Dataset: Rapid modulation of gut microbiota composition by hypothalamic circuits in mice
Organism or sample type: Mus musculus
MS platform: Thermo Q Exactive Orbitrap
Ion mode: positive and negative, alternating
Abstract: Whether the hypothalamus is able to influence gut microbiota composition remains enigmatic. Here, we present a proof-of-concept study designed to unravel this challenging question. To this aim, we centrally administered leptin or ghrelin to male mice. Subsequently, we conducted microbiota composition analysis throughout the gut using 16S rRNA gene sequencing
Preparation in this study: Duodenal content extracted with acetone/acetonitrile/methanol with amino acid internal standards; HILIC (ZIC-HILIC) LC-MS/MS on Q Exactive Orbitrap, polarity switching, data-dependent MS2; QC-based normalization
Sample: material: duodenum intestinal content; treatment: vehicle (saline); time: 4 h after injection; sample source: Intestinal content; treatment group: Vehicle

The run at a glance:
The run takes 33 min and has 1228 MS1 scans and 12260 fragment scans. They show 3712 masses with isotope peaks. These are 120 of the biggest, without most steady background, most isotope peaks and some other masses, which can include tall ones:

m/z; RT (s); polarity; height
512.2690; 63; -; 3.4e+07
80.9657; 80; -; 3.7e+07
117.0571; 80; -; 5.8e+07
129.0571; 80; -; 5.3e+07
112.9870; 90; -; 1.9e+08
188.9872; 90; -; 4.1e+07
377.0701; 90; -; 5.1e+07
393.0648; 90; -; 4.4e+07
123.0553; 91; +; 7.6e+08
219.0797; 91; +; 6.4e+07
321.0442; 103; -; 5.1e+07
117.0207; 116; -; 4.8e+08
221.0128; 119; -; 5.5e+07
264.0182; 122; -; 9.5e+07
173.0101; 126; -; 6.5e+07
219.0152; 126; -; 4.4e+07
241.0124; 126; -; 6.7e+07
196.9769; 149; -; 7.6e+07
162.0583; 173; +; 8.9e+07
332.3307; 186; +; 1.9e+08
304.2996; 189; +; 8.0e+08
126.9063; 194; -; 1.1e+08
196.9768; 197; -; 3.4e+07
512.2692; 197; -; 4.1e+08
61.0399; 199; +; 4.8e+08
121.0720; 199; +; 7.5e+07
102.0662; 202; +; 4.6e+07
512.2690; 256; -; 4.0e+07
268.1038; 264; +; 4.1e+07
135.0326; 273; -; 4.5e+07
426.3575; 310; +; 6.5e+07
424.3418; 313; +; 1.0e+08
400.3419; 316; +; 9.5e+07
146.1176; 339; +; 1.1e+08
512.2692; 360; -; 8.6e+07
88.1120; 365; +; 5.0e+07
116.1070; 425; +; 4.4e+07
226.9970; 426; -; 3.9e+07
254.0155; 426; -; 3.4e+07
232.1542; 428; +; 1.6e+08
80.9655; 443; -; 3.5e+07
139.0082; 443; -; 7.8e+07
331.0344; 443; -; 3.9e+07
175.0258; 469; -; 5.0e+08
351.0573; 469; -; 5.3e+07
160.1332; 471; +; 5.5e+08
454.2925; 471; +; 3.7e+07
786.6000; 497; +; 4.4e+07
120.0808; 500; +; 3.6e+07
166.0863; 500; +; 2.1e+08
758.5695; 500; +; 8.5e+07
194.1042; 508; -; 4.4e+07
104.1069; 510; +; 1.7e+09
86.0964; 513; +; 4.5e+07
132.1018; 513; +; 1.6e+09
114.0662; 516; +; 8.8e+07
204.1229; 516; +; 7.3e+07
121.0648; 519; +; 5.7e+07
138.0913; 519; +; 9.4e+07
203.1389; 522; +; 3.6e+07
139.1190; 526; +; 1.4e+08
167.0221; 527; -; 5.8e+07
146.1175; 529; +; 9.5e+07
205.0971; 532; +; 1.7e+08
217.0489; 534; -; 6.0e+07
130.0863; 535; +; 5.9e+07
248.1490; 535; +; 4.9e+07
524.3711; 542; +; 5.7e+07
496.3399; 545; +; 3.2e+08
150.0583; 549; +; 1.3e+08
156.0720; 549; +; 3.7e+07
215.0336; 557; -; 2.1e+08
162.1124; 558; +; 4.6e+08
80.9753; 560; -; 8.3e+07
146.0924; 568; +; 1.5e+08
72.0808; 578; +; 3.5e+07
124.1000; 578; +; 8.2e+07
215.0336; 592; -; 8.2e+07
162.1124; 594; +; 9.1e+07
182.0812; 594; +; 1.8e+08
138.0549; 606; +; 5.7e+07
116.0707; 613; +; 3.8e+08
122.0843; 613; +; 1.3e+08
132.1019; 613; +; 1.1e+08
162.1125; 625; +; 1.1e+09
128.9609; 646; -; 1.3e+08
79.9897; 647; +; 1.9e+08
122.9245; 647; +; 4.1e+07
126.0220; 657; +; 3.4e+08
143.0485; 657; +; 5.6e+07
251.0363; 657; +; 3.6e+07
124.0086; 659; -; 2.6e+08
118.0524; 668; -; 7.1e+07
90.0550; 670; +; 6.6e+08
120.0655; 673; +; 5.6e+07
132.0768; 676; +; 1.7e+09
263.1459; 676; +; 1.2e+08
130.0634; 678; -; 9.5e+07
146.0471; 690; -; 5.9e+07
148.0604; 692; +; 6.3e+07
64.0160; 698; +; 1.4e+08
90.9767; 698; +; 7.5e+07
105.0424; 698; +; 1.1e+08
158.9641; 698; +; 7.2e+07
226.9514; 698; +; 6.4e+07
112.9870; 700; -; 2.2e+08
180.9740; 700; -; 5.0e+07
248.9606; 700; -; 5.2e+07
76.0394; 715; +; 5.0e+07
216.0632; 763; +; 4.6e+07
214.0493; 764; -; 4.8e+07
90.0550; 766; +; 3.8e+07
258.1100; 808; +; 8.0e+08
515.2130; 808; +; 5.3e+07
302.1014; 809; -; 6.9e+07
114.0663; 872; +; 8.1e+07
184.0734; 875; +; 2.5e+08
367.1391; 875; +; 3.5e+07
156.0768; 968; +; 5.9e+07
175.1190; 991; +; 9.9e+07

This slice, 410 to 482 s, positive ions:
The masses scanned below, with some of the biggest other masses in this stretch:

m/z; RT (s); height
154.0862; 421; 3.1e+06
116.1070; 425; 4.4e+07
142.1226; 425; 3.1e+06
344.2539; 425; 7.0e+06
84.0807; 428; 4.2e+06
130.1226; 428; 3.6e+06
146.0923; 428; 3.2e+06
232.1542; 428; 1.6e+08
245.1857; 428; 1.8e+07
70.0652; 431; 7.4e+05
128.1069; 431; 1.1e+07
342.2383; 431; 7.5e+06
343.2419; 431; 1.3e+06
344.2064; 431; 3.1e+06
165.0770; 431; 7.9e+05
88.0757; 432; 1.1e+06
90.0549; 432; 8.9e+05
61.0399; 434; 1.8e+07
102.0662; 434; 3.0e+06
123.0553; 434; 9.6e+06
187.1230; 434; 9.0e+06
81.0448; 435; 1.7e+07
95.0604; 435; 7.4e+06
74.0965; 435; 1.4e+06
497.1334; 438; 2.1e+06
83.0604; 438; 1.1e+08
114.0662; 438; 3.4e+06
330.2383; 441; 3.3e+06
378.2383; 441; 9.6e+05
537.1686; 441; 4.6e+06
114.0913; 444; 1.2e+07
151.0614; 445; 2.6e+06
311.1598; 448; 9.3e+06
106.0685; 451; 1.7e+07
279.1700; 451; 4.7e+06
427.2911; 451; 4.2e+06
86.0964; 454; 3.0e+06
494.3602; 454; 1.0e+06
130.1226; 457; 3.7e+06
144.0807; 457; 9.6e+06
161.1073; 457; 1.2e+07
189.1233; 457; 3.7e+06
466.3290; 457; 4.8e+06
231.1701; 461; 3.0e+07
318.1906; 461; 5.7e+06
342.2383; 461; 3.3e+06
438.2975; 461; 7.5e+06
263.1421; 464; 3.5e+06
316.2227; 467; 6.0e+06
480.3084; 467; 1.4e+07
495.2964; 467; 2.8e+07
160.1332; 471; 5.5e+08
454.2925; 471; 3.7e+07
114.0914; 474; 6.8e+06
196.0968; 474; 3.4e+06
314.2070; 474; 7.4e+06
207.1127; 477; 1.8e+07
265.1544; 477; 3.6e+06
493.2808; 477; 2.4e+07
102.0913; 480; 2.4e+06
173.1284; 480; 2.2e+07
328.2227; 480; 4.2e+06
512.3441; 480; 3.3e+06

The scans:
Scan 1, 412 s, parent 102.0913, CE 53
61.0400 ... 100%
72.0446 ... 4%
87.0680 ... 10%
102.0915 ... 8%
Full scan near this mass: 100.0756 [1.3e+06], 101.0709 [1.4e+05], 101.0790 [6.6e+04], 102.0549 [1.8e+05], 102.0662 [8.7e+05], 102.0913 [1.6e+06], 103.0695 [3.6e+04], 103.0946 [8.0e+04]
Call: Best ion formula, uncertain: C5H12NO+. Some main peaks are unassigned, so the spectrum may be mixed.

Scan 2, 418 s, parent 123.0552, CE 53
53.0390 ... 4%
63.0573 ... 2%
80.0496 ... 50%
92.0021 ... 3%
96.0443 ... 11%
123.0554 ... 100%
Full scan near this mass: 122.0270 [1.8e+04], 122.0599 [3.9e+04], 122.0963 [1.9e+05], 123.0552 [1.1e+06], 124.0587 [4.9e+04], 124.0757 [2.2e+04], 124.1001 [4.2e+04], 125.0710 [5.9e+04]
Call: Likely Nicotinamide, NC(=O)c1cccnc1 (C6H6N2O, [M+H]+). Estimated probability 0.89.
Chance of each structure for C6H6N2O [M+H]+: Nicotinamide, NC(=O)c1cccnc1 (89%); Isonicotinamide, NC(=O)c1ccncc1 (4%); not listed (7%)
Assigned peaks: m/z 123.0554 C6H7N2O+ (precursor); m/z 96.0443 C5H6NO+ loss of HCN; m/z 80.0496 C5H6N+ loss of HNCO; m/z 53.0390 C4H5+ loss of C2H2N2O

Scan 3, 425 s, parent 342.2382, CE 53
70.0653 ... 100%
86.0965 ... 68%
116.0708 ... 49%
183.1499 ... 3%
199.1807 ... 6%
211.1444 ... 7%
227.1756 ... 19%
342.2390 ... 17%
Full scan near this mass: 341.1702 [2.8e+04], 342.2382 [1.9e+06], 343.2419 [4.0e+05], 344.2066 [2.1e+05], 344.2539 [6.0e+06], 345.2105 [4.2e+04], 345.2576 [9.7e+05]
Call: [M+H]+ of C17H31N3O4; a weak lead is Ile-Ile-Pro, CCC(C)C(N)C(=O)NC(C(=O)N1CCCC1C(=O)O)C(C)CC or something close to it. Estimated probability 0.52. Class: Carboxylic acids and derivatives.
Chance of each structure for C17H31N3O4 [M+H]+: Ile-Ile-Pro, CCC(C)C(N)C(=O)NC(C(=O)N1CCCC1C(=O)O)C(C)CC (25%); Ile-Leu-Pro, CCC(C)C(N)C(=O)NC(CC(C)C)C(=O)N1CCCC1C(=O)O (8%); Leu-Ile-Pro, CCC(C)C(NC(=O)C(N)CC(C)C)C(=O)N1CCCC1C(=O)O (5%); Leu-Leu-Pro, CC(C)CC(N)C(=O)NC(CC(C)C)C(=O)N1CCCC1C(=O)O (5%); not listed (57%)
Assigned peaks: m/z 342.2390 C17H32N3O4+ (precursor); m/z 227.1756 C12H23N2O2+; m/z 211.1444 C11H19N2O2+; m/z 199.1807 C11H23N2O+; m/z 116.0708 C5H10NO2+; m/z 86.0965 C5H12N+; m/z 70.0653 C4H8N+

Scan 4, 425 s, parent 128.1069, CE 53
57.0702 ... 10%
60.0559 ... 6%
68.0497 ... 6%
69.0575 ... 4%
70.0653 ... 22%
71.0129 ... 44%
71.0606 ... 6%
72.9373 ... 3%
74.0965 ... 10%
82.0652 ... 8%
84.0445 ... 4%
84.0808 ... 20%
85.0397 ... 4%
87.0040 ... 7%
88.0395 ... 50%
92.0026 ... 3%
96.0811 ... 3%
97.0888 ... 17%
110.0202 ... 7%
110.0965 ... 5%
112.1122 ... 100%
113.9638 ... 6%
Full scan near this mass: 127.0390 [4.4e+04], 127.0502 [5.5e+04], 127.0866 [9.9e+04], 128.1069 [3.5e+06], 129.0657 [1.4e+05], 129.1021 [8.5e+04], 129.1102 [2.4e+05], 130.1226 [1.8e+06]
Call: The ion is C7H14NO+.

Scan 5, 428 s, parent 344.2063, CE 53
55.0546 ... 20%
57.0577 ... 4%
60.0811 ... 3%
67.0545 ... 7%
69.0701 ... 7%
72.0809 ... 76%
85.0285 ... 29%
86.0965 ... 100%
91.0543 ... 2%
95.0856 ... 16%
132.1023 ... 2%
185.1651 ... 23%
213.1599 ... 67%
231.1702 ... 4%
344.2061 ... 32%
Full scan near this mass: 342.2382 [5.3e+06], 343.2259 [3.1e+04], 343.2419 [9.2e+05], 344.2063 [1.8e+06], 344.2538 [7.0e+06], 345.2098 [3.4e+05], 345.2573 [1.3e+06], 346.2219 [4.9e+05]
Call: Tentatively the lipid CAR 10:2;O2 (C17H29NO6, [M+H]+). Estimated probability 0.62. The spectrum may be mixed.
Assigned peaks: m/z 344.2061 C17H30NO6+ (precursor); m/z 95.0856 C7H11+; m/z 86.0965 C5H12N+; m/z 85.0285 C4H5O2+; m/z 72.0809 C4H10N+; m/z 69.0701 C5H9+; m/z 67.0545 C5H7+; m/z 55.0546 C4H7+

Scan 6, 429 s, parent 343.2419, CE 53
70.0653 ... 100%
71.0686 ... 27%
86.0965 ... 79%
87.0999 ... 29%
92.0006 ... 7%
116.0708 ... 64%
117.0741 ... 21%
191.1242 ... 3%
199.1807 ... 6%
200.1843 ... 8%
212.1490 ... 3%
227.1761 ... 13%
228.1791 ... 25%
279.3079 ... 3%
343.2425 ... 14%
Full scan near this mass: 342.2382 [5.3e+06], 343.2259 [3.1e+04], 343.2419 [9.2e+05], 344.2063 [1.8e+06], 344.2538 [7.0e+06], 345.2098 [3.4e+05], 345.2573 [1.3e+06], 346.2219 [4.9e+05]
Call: [M+H]+ of C17H31N3O4; a weak lead is Ile-Ile-Pro, CCC(C)C(N)C(=O)NC(C(=O)N1CCCC1C(=O)O)C(C)CC or something close to it. What was isolated is the M+1 isotope of that ion. Estimated probability 0.52.

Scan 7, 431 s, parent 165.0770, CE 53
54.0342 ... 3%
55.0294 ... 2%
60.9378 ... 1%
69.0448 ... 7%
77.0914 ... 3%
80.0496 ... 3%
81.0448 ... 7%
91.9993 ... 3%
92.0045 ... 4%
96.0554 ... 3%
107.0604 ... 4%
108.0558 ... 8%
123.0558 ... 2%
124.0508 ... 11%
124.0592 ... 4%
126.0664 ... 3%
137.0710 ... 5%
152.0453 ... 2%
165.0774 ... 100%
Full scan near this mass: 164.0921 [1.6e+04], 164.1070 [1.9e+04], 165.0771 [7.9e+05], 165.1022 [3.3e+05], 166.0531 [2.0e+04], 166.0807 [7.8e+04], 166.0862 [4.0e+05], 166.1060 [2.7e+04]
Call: The ion is C7H9N4O+. Estimated probability 1.00.
Assigned peaks: m/z 165.0774 C7H9N4O+ (precursor); m/z 126.0664 C5H8N3O+ loss of C2HN; m/z 124.0508 C5H6N3O+ loss of C2H3N; m/z 123.0558 C6H7N2O+ loss of CH2N2; m/z 108.0558 C5H6N3+ loss of C2H3NO; m/z 107.0604 C6H7N2+ loss of CH2N2O; m/z 96.0554 C4H6N3+ loss of C3H3NO; m/z 81.0448 C4H5N2+ loss of C3H4N2O; m/z 80.0496 C5H6N+ loss of C2H3N3O; m/z 69.0448 C3H5N2+ loss of C4H4N2O; m/z 55.0294 C2H3N2+; m/z 54.0342 C3H4N+

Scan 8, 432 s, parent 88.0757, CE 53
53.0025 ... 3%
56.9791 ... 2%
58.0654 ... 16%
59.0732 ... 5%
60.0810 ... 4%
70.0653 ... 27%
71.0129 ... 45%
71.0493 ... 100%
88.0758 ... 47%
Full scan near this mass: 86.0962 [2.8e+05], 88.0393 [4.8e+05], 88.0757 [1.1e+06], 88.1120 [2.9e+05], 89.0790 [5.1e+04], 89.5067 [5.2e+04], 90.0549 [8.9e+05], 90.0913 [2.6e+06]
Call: The ion is C4H10NO+. Estimated probability 1.00.
Assigned peaks: m/z 88.0758 C4H10NO+ (precursor); m/z 71.0493 C4H7O+ loss of NH3; m/z 70.0653 C4H8N+ loss of H2O; m/z 58.0654 C3H8N+ loss of CH2O

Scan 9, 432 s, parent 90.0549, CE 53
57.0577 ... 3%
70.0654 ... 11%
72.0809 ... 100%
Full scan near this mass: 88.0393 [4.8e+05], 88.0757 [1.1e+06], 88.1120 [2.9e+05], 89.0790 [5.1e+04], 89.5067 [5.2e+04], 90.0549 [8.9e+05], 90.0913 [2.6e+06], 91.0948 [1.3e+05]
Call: The ion is C3H8NO2+. Some main peaks are unassigned, so the spectrum may be mixed. The spectrum may be mixed.

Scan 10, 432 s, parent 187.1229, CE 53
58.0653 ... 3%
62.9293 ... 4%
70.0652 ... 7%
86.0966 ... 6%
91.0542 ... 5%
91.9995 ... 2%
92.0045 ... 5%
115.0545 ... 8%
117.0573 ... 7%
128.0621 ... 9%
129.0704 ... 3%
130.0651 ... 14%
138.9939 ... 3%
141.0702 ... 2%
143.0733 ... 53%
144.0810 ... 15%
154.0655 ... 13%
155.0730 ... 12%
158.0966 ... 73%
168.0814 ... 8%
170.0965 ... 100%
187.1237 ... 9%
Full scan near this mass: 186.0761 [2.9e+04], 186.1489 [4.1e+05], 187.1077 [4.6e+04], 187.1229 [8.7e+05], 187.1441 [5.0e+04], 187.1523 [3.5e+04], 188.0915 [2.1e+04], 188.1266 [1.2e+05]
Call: Tentatively Tetrahydroharman, CC1NCCc2c1[nH]c1ccccc21 (C12H14N2, [M+H]+). Estimated probability 0.61.
Chance of each structure for C12H14N2 [M+H]+: Tetrahydroharman, CC1NCCc2c1[nH]c1ccccc21 (61%); 1-methyl-2,3,4,5-tetrahydro-1H-pyrido[4,3-b]indole, CC1NCCc2[nH]c3ccccc3c21 (6%); not listed (33%)
Assigned peaks: m/z 187.1237 C12H15N2+ (precursor); m/z 170.0965 C12H12N+ loss of NH3; m/z 158.0966 C11H12N+ loss of CH3N; m/z 155.0730 C11H9N+•; m/z 144.0810 C10H10N+ loss of C2H5N; m/z 143.0733 C10H9N+•; m/z 130.0651 C9H8N+ loss of C3H7N; m/z 115.0545 C9H7+ loss of C3H8N2; m/z 91.0542 C7H7+ loss of C5H8N2; m/z 70.0652 C4H8N+

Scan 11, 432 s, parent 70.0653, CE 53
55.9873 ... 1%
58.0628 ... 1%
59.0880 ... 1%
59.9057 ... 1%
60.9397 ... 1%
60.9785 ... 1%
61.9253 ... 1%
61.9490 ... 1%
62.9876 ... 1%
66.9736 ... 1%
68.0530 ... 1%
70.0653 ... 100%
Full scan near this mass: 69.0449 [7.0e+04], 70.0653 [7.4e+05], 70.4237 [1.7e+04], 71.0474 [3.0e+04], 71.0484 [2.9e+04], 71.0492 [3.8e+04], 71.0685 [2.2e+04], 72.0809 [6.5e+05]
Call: Best ion formula, uncertain: C4H8N+. This ion alone may not settle the call.

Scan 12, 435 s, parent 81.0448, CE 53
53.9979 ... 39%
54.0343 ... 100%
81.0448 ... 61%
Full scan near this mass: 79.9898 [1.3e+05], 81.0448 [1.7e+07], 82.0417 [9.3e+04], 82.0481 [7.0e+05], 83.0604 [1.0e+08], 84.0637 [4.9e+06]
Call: The ion is C4H5N2+. Estimated probability 0.98.
Chance of each structure for C4H4N2 [M+H]+: Pyrimidine, c1cncnc1 (4%); Pyrazine, c1cnccn1 (4%); Pyridazine, c1ccnnc1 (3%); not listed (89%)
Assigned peaks: m/z 81.0448 C4H5N2+ (precursor); m/z 54.0343 C3H4N+ loss of HCN

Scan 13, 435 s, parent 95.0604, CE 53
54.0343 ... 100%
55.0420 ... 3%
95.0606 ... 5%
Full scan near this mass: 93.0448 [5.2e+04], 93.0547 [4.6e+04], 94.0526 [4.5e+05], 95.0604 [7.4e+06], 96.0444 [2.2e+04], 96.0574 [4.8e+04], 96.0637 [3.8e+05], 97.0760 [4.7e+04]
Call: The ion is C5H7N2+. Estimated probability 1.00.
Assigned peaks: m/z 95.0606 C5H7N2+ (precursor); m/z 54.0343 C3H4N+ loss of C2H3N

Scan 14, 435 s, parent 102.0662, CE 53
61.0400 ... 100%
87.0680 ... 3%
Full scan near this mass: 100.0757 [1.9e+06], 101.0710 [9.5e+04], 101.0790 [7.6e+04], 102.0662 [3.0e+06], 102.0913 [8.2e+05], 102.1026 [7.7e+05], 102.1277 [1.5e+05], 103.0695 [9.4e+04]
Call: The ion is C3H8N3O+. Estimated probability 1.00.

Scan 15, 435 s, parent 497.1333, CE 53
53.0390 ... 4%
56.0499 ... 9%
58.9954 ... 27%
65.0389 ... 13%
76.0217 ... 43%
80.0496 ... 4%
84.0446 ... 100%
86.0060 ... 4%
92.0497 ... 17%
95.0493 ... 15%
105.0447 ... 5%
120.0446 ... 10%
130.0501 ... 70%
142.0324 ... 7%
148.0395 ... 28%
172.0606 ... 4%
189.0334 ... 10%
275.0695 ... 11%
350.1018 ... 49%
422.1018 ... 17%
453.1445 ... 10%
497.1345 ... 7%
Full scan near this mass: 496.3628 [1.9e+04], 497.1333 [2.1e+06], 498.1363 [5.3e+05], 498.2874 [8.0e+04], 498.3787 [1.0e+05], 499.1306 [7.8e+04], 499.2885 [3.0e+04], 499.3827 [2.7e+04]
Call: Likely formula C20H24N4O9S ([M+H]+, ion C20H25N4O9S+). Estimated probability 0.78. Class: Carboxylic acids and derivatives.
Assigned peaks: m/z 497.1345 C20H25N4O9S+ (precursor); m/z 453.1445 C19H25N4O7S+ loss of CO2; m/z 422.1018 C18H20N3O7S+ loss of C2H5NO2; m/z 350.1018 C12H20N3O7S+; m/z 275.0695 C10H15N2O5S+; m/z 148.0395 C8H6NO2+; m/z 142.0324 C6H8NOS+; m/z 130.0501 C5H8NO3+; m/z 120.0446 C7H6NO+; m/z 105.0447 C6H5N2+; m/z 95.0493 C6H7O+; m/z 92.0497 C6H6N+; m/z 84.0446 C4H6NO+; m/z 76.0217 C2H6NS+; m/z 65.0389 C5H5+; m/z 58.9954 C2H3S+; m/z 56.0499 C3H6N+

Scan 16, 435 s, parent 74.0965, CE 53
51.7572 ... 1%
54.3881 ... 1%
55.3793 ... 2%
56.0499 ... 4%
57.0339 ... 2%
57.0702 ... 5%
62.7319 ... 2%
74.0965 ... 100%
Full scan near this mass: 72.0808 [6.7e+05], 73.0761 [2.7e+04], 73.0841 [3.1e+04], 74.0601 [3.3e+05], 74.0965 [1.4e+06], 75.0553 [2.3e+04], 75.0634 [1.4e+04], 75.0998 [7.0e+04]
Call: The ion is C4H12N+.

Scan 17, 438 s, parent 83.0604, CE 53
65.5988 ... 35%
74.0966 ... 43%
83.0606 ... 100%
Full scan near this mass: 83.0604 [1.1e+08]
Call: The ion is C4H7N2+. This scan alone may not settle the call.

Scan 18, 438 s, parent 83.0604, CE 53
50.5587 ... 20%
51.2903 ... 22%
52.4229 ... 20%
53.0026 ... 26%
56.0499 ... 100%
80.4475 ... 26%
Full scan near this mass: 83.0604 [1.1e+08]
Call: Likely formula C4H6N2 ([M+H]+, ion C4H7N2+). Some main peaks are unassigned, so the spectrum may be mixed.

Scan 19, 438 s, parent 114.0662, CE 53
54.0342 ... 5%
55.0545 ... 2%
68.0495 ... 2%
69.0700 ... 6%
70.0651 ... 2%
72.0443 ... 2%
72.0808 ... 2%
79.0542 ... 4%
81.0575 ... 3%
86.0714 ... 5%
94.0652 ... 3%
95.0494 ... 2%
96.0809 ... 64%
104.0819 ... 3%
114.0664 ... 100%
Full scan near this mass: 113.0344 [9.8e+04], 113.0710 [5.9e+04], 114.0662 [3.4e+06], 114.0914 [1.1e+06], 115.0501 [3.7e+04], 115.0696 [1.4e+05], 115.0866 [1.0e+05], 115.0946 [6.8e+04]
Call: The ion is C4H8N3O+.

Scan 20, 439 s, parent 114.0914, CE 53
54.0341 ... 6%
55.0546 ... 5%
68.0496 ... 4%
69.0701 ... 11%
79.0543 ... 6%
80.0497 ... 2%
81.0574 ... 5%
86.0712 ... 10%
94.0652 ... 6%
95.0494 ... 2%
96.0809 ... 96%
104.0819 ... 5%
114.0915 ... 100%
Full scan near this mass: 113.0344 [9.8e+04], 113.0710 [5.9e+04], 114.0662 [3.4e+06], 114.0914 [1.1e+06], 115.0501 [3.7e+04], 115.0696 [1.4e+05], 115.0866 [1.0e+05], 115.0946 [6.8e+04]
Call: Likely formula C6H11NO ([M+H]+, ion C6H12NO+). Estimated probability 0.95.
Chance of each structure for C6H11NO [M+H]+: 2-Acetylpyrrolidine, CC(=O)C1CCCN1 (13%); 2-[[(1E)-buta-1,3-dienyl]amino]ethanol, C=CC=CNCCO (6%); 4-methyl-2,3,4,5-tetrahydropyridin-3-ol, CC1CC=NCC1O (5%); not listed (76%)
Assigned peaks: m/z 114.0915 C6H12NO+ (precursor); m/z 96.0809 C6H10N+ loss of H2O; m/z 79.0543 C6H7+ loss of H2O + NH3; m/z 69.0701 C5H9+ loss of CH3NO; m/z 55.0546 C4H7+ loss of C2H5NO; m/z 54.0341 C3H4N+ loss of C3H8O

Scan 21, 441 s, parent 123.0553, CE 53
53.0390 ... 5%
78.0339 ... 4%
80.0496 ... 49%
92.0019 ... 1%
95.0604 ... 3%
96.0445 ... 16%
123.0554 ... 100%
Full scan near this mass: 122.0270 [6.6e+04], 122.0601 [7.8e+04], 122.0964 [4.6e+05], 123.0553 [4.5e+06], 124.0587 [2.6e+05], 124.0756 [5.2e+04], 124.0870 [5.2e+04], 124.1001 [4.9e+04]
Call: Putatively Nicotinamide (C6H6N2O, [M+H]+): NC(=O)c1cccnc1.
Assigned peaks: m/z 123.0554 C6H7N2O+ (precursor); m/z 96.0445 C5H6NO+ loss of HCN; m/z 80.0496 C5H6N+ loss of HNCO; m/z 78.0339 C5H4N+ loss of CH3NO; m/z 53.0390 C4H5+ loss of C2H2N2O

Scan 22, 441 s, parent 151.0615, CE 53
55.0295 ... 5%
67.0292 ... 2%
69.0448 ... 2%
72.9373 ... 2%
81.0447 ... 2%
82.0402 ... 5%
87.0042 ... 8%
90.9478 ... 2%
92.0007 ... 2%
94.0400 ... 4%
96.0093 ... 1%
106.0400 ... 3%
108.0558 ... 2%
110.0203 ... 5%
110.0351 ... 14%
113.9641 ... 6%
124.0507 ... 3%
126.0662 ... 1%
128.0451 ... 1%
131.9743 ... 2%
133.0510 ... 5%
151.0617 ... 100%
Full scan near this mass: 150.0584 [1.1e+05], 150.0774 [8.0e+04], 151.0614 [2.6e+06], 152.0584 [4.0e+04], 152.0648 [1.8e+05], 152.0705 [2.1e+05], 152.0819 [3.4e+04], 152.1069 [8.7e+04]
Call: The ion is C6H7N4O+. Estimated probability 1.00.
Assigned peaks: m/z 151.0617 C6H7N4O+ (precursor); m/z 133.0510 C6H5N4+ loss of H2O; m/z 124.0507 C5H6N3O+ loss of HCN; m/z 110.0351 C4H4N3O+ loss of C2H3N; m/z 108.0558 C5H6N3+ loss of HNCO; m/z 106.0400 C5H4N3+ loss of CH3NO; m/z 94.0400 C4H4N3+ loss of C2H3NO; m/z 92.0007 C4N2O+•; m/z 82.0402 C3H4N3+ loss of C3H3NO; m/z 81.0447 C4H5N2+ loss of C2H2N2O; m/z 69.0448 C3H5N2+ loss of C3H2N2O; m/z 67.0292 C3H3N2+ loss of C3H4N2O; m/z 55.0295 C2H3N2+ loss of C4H4N2O

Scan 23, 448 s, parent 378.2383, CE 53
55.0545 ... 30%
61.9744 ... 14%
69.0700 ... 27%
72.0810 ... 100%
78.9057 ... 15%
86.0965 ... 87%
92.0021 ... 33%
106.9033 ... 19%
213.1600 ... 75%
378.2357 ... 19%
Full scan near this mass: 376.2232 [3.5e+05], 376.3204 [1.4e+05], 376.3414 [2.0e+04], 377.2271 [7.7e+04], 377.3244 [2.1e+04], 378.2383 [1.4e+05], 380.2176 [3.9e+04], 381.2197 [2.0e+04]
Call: [M+H]+ of C20H31N3O4; a weak lead is Ile-Val-Phe, CCC(C)C(N)C(=O)NC(C(=O)NC(Cc1ccccc1)C(=O)O)C(C)C or something close to it. Estimated probability 0.52. Class: Polypeptides.
Chance of each structure for C20H31N3O4 [M+H]+: Ile-Val-Phe, CCC(C)C(N)C(=O)NC(C(=O)NC(Cc1ccccc1)C(=O)O)C(C)C (44%); Leu-Val-Phe, CC(C)CC(N)C(=O)NC(C(=O)NC(Cc1ccccc1)C(=O)O)C(C)C (4%); Val-Ile-Phe, CCC(C)C(NC(=O)C(N)C(C)C)C(=O)NC(Cc1ccccc1)C(=O)O (3%); not listed (49%)
Assigned peaks: m/z 378.2357 C20H32N3O4+ (precursor); m/z 213.1600 C11H21N2O2+; m/z 86.0965 C5H12N+; m/z 72.0810 C4H10N+; m/z 69.0700 C5H9+; m/z 55.0545 C4H7+

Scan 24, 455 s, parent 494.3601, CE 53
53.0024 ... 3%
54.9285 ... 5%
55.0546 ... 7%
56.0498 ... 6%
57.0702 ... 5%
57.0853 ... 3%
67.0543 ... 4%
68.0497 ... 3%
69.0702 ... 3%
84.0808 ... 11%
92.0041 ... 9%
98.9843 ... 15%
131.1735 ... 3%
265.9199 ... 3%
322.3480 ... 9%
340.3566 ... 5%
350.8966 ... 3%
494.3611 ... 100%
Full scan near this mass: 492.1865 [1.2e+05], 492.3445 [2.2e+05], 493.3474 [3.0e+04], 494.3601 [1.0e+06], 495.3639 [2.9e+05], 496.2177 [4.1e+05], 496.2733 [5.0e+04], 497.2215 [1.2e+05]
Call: Best ion formula, uncertain: C25H53NO6P+. This spectrum alone may not be enough to confirm it. Estimated probability 0.69.
Assigned peaks: m/z 494.3611 C25H53NO6P+ (precursor); m/z 322.3480 C22H44N+; m/z 98.9843 H4O4P+; m/z 84.0808 C5H10N+; m/z 69.0702 C5H9+; m/z 68.0497 C4H6N+; m/z 67.0543 C5H7+; m/z 57.0702 C4H9+; m/z 56.0498 C3H6N+; m/z 55.0546 C4H7+; m/z 53.0024 C3HO+

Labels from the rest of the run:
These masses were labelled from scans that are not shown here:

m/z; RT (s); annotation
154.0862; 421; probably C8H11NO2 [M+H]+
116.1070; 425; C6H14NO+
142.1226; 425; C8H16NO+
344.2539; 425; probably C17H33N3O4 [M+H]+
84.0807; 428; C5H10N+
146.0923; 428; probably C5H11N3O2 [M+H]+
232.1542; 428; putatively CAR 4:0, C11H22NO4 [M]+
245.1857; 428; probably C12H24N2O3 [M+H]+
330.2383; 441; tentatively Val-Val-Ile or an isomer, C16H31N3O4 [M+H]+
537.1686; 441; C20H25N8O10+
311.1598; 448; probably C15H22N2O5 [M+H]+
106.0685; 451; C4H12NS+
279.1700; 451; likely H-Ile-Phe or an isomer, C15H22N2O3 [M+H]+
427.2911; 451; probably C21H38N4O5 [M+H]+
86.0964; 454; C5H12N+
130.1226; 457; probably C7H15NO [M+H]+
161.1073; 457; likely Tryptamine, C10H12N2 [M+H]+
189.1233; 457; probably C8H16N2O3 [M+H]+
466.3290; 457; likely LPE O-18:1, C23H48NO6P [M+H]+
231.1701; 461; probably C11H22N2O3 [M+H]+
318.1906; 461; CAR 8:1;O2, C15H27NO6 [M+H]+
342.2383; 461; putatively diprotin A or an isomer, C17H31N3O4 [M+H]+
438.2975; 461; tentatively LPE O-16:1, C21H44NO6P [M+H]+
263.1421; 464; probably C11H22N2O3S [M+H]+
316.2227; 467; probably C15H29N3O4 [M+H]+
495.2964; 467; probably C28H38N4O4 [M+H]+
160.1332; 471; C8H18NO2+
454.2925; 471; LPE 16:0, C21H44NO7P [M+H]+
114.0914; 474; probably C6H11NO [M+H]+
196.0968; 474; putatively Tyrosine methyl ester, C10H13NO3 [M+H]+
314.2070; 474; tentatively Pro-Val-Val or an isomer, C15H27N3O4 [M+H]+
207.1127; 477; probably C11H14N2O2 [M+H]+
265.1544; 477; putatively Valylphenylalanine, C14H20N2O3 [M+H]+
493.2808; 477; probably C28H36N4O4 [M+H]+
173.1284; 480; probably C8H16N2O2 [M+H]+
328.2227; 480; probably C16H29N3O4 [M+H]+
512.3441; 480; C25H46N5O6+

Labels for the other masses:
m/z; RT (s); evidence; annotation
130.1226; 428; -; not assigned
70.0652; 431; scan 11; tentatively C4H8N+
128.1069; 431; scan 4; probably C7H14NO+
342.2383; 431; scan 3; tentatively Ile-Ile-Pro or an isomer, C17H31N3O4 [M+H]+
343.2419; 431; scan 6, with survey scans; probably an isotope peak of 342.2383
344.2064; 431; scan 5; tentatively CAR 10:2;O2, C17H29NO6 [M+H]+ (the spectrum may be mixed)
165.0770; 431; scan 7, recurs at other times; C7H9N4O+ (perhaps background, or a peak's tail)
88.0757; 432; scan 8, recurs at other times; C4H10NO+ (perhaps background, or a peak's tail)
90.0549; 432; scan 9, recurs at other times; probably C3H8NO2+ (the spectrum may be mixed) (perhaps background, or a peak's tail)
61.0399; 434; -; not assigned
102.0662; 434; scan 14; C3H8N3O+
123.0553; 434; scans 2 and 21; likely Nicotinamide, C6H6N2O [M+H]+
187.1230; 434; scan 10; tentatively Tetrahydroharman, C12H14N2 [M+H]+
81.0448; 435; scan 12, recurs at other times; C4H5N2+ (perhaps background, or a peak's tail)
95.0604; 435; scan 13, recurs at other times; C5H7N2+ (perhaps background, or a peak's tail)
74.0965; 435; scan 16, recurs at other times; probably C4H12N+ (perhaps background, or a peak's tail)
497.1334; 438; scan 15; probably C20H24N4O9S [M+H]+
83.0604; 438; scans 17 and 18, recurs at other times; probably C4H6N2 [M+H]+ (the spectrum may be mixed) (perhaps background, or a peak's tail)
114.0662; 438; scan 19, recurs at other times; probably C4H8N3O+ (perhaps background, or a peak's tail)
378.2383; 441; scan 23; tentatively Ile-Val-Phe or an isomer, C20H31N3O4 [M+H]+
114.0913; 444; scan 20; probably C6H11NO [M+H]+
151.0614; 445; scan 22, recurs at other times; C6H7N4O+ (perhaps background, or a peak's tail)
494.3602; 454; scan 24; tentatively C25H53NO6P+
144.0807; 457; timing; probably [M+H-NH3]+ of the molecule that gives 161.1073 (likely Tryptamine)
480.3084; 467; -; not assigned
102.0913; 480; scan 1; tentatively C5H12NO+ (the spectrum may be mixed)

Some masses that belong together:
- At 457 s, 2 masses probably come from one molecule, likely Tryptamine (C10H12N2): 161.1073 [M+H]+ and 144.0807 [M+H-NH3]+.